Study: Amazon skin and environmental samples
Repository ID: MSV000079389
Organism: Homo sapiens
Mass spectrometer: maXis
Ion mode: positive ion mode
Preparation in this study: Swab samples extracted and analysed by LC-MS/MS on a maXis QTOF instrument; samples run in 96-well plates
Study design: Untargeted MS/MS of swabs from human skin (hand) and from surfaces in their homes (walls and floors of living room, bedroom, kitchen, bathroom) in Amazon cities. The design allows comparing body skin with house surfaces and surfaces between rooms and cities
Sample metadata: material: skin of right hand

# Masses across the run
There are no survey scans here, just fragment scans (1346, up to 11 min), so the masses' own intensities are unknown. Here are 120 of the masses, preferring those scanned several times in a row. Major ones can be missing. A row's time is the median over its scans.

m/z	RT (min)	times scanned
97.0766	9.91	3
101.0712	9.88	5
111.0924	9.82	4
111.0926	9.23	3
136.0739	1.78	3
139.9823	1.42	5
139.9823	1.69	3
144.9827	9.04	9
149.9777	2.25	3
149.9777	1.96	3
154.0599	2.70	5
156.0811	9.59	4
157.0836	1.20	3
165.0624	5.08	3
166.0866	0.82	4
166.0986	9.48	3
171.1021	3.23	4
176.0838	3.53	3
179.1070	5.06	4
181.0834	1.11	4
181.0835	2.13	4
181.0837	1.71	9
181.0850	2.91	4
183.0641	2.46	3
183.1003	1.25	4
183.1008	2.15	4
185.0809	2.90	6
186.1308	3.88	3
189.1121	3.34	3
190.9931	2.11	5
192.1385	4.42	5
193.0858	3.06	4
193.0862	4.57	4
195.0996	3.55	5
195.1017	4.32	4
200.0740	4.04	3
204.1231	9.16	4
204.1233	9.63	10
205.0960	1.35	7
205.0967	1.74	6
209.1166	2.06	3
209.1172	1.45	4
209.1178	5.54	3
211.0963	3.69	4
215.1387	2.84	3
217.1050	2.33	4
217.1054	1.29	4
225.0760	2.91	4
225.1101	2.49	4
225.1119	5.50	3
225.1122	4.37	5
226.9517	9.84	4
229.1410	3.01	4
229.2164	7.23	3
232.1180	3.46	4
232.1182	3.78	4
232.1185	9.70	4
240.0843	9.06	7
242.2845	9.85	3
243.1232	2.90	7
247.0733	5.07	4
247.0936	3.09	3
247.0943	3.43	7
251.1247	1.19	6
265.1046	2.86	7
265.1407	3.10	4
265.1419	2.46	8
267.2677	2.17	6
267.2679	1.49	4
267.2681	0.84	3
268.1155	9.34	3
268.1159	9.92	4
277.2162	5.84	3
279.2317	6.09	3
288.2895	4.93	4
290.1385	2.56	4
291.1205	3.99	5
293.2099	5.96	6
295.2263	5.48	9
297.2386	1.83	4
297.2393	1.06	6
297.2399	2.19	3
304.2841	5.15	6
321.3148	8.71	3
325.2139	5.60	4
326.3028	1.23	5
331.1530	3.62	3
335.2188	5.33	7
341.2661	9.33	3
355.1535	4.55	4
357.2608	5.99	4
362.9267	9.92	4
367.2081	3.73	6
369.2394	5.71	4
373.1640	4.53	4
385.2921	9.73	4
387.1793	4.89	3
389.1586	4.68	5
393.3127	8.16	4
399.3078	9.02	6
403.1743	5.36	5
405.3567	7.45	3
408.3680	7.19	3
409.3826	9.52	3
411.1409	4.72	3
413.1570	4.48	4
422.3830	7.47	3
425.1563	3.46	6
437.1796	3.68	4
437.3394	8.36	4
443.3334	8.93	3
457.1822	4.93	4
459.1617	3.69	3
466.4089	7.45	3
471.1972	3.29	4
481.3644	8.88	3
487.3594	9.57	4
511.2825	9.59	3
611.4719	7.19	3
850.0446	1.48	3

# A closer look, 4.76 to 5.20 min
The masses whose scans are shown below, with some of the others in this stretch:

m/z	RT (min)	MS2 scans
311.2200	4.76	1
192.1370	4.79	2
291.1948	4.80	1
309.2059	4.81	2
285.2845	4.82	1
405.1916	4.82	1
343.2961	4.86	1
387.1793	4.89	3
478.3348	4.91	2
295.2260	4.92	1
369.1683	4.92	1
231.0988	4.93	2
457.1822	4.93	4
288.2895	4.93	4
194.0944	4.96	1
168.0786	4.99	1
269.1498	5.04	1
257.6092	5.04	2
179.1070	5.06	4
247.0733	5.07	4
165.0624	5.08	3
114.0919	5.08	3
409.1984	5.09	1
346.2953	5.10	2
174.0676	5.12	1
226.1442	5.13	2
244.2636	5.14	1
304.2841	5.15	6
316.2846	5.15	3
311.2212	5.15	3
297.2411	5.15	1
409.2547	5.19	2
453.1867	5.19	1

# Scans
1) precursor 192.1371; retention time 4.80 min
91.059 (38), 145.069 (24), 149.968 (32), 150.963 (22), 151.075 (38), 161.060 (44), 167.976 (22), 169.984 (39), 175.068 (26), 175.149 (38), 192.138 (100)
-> Best ion formula, uncertain: C12H18NO+. A better scan would help confirm this. Some main peaks are unassigned, so the spectrum may be mixed.

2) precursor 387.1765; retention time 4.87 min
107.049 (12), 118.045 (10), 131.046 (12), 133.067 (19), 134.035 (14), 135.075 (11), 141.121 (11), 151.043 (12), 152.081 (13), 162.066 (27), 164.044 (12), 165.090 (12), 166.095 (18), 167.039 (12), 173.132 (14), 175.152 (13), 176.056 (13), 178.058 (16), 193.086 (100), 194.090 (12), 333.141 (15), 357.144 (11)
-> Small ions: 173.132 C13H17+, 152.081 C7H10N3O+. Formula: undetermined. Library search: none.

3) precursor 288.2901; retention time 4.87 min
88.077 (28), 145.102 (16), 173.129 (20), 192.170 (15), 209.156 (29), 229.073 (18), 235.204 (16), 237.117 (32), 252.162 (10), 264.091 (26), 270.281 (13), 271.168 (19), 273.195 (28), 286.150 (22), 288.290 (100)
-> Best ion formula, uncertain: C17H38NO2+. Some main peaks are unassigned, so the spectrum may be mixed.

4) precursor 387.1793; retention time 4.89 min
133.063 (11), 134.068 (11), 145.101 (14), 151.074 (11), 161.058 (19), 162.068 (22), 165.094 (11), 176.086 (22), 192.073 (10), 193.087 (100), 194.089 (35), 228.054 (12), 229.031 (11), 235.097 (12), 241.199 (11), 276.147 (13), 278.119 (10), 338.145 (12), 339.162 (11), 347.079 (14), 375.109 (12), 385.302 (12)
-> C22H27O6+; most likely C22H26O6 as [M+H]+. No structure assigned. Some main peaks are unassigned, so the spectrum may be mixed.

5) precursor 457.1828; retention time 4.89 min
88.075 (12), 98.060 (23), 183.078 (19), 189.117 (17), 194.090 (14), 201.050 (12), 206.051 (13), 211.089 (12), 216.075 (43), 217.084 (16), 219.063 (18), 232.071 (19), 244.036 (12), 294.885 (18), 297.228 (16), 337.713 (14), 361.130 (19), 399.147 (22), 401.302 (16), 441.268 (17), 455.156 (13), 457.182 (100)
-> Best ion formula, uncertain: C23H30NaO8+. A better scan would help confirm this.

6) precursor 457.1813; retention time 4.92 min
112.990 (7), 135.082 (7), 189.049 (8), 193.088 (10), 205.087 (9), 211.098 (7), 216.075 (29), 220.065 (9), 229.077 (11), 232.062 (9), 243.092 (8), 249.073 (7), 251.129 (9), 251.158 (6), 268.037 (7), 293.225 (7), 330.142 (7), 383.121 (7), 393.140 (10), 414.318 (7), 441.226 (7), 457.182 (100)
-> Best ion formula, uncertain: C23H30NaO8+. A better scan would help confirm this.

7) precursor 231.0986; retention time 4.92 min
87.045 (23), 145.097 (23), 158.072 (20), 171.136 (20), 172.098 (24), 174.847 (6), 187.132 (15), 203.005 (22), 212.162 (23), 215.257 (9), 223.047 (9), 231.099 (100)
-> Losses from the precursor: C3H2O3 to 145.097. Small ions: 87.045 C4H7O2+. Formula: undetermined. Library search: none.

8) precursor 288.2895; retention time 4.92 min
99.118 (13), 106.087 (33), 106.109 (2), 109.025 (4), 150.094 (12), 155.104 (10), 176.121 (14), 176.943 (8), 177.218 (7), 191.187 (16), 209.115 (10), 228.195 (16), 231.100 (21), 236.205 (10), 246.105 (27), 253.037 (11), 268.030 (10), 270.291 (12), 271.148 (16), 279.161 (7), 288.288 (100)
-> Best ion formula, uncertain: C17H38NO2+.

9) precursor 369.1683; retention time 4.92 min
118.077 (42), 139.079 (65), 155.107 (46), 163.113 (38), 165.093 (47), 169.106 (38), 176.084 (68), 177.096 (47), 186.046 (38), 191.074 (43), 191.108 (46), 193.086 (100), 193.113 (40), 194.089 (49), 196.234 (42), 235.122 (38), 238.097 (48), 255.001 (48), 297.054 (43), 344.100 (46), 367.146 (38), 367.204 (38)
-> Best ion formula, uncertain: C22H25O5+. Another ion of the same compound would help confirm this. Some main peaks are unassigned, so the spectrum may be mixed.

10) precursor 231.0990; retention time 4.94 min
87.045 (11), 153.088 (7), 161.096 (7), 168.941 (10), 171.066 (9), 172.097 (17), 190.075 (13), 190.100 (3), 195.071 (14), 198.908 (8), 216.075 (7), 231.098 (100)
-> Best ion formula, uncertain: C12H16NaO3+. Another ion of the same compound would help confirm this.

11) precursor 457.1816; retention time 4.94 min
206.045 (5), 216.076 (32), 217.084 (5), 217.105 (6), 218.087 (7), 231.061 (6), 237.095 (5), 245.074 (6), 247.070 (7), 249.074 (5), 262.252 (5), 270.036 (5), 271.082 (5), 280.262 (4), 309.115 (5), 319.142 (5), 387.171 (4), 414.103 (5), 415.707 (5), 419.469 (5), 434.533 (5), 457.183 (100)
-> Best ion formula, uncertain: C23H30NaO8+. A better scan would help confirm this.

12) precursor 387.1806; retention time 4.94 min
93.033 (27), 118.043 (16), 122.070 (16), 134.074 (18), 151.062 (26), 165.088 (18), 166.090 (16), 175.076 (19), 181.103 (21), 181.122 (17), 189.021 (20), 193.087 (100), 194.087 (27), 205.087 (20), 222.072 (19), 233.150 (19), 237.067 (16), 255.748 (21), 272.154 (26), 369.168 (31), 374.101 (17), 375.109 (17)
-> Ion formula C22H27O6+; adduct and structure open. Some main peaks are unassigned, so the spectrum may be mixed.

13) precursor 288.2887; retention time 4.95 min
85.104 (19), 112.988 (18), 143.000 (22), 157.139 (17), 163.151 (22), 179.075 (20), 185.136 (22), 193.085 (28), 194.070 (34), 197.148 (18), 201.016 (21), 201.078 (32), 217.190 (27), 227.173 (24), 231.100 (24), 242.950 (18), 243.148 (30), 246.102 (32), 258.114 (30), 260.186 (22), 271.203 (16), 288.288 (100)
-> Best ion formula, uncertain: C17H38NO2+. A better scan would help confirm this. Some main peaks are unassigned, so the spectrum may be mixed.

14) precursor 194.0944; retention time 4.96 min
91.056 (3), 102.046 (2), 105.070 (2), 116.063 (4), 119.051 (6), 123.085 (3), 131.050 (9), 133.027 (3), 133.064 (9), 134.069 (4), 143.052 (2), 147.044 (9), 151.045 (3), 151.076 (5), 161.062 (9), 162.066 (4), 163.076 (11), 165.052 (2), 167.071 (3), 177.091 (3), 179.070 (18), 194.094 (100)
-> Probably not a sample metabolite as such: calcium adduct ion, CaC5H18N2O3+.

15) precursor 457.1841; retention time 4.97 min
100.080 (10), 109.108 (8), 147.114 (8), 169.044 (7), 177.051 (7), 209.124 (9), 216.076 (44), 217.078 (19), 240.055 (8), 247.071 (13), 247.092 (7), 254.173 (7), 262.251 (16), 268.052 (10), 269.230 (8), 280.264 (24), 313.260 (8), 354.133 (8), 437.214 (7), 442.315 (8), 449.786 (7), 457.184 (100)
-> Best ion formula, uncertain: C23H30NaO8+.

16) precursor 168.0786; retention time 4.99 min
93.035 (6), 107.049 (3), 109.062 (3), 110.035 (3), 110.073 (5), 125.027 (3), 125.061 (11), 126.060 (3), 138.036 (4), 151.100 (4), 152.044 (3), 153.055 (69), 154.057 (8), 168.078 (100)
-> Small ions: 153.055 C8H9O3+, 125.061 C7H9O2+. Formula candidates: C5H15NO3P+ 0.27. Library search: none.

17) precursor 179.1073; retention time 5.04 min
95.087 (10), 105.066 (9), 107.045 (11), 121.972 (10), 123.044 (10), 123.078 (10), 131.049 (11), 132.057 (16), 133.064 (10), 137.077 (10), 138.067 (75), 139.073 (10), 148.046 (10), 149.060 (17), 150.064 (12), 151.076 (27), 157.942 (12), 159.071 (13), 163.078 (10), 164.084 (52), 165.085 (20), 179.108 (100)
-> C11H15O2+; most likely C11H14O2 as [M+H]+. No structure assigned. A better scan would help confirm this.
Peak assignments: 179.108 C11H15O2+ (precursor); 164.084 C10H12O2+•; 151.076 C9H11O2+ (C2H4 lost); 149.060 C9H9O2+ (C2H6 lost); 138.067 C8H10O2+•; 133.064 C9H9O+ (C2H6O lost); 132.057 C9H8O+•; 131.049 C9H7O+; 123.044 C7H7O2+ (C4H8 lost)
Possible structures for C11H14O2 [M+H]+ (probability): 0.21 Methyl eugenol, C=CCc1ccc(OC)c(OC)c1; 0.07 2-cyclopropyl-1,3-dimethoxybenzene, COc1cccc(OC)c1C1CC1; 0.06 3-(3,5-dimethoxyphenyl)-1-propene, C=CCc1cc(OC)cc(OC)c1; 0.04 3-methyleugenol, C=CCc1ccc(O)c(OC)c1C; 0.62 other

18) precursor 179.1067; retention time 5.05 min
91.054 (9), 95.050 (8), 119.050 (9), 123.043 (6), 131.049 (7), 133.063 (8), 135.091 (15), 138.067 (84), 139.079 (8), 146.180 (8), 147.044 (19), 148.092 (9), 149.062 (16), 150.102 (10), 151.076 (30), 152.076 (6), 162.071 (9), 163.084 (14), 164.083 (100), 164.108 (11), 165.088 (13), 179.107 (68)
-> C11H15O2+; most likely C11H14O2 as [M+H]+. No structure assigned. A better scan would help confirm this.
Peak assignments: 179.107 C11H15O2+ (precursor); 164.083 C10H12O2+•; 151.076 C9H11O2+ (C2H4 lost); 138.067 C8H10O2+•; 131.049 C9H7O+; 123.043 C7H7O2+ (C4H8 lost); 95.050 C6H7O+ (C5H8O lost); 91.054 C7H7+ (C4H8O2 lost)
Possible structures for C11H14O2 [M+H]+ (probability): 0.35 Methyl eugenol, C=CCc1ccc(OC)c(OC)c1; 0.07 C=CCc1ccc(OC)cc1OC; 0.58 other

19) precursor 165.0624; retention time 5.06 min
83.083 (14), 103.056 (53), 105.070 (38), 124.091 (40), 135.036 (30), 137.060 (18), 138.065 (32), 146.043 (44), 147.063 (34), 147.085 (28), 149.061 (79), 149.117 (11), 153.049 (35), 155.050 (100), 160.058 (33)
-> Formula: undetermined. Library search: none.

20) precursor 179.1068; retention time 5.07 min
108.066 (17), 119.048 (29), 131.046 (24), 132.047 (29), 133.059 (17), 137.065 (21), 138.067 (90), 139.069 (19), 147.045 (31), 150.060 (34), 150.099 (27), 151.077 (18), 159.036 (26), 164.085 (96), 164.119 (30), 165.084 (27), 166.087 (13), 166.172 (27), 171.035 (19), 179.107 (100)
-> C11H15O2+; most likely C11H14O2 as [M+H]+. No structure assigned.

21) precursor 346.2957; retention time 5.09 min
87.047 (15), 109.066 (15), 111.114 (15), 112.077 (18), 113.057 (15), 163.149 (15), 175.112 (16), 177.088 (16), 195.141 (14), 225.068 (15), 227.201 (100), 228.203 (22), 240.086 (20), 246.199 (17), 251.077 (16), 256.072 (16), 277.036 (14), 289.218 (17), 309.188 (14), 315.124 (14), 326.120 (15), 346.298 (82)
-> Best ion formula, uncertain: C19H40NO4+. Some main peaks are unassigned, so the spectrum may be mixed.

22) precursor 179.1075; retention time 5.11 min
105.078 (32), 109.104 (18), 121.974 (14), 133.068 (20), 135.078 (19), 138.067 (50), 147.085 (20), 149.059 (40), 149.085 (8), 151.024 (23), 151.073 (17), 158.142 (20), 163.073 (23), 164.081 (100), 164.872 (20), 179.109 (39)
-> C11H15O2+; most likely C11H14O2 as [M+H]+. No structure assigned. Some main peaks are unassigned, so the spectrum may be mixed.

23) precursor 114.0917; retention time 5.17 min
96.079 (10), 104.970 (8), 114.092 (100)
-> Ion formula C6H12NO+; adduct and structure open. A better scan would help confirm this.

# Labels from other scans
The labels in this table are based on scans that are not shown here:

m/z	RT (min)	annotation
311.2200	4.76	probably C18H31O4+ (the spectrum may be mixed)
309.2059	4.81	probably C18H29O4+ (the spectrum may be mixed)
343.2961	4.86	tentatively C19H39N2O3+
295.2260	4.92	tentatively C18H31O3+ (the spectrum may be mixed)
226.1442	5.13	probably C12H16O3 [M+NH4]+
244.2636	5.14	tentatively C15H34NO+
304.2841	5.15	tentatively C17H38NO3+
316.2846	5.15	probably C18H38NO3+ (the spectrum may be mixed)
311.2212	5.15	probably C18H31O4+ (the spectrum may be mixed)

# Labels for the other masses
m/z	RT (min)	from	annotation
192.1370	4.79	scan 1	tentatively C12H18NO+ (the spectrum may be mixed)
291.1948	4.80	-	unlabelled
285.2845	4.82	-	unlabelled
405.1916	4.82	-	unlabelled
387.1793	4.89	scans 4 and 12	probably C22H26O6 [M+H]+ (the spectrum may be mixed)
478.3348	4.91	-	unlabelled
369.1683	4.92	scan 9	tentatively C22H25O5+ (the spectrum may be mixed)
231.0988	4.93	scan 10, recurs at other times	tentatively C12H16NaO3+ (perhaps background, or a peak's tail)
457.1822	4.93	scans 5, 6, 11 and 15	tentatively C23H30NaO8+
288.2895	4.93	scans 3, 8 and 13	tentatively C17H38NO2+ (the spectrum may be mixed)
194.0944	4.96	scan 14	probably a calcium adduct ion
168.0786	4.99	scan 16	unlabelled
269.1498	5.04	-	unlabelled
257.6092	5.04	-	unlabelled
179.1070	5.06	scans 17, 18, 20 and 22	probably C11H14O2 [M+H]+
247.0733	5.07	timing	probably [M+K]+ of the molecule that gives 226.1442 (C12H16O3)
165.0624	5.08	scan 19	unlabelled
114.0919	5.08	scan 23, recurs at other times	probably C6H12NO+ (perhaps background, or a peak's tail)
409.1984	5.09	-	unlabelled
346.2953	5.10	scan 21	tentatively C19H40NO4+ (the spectrum may be mixed)
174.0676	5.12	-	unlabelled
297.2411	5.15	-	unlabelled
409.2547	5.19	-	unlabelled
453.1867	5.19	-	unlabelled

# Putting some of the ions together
- At 5.13 min, 2 masses probably come from one molecule, C12H16O3: 226.1442 [M+NH4]+ and 247.0733 [M+K]+.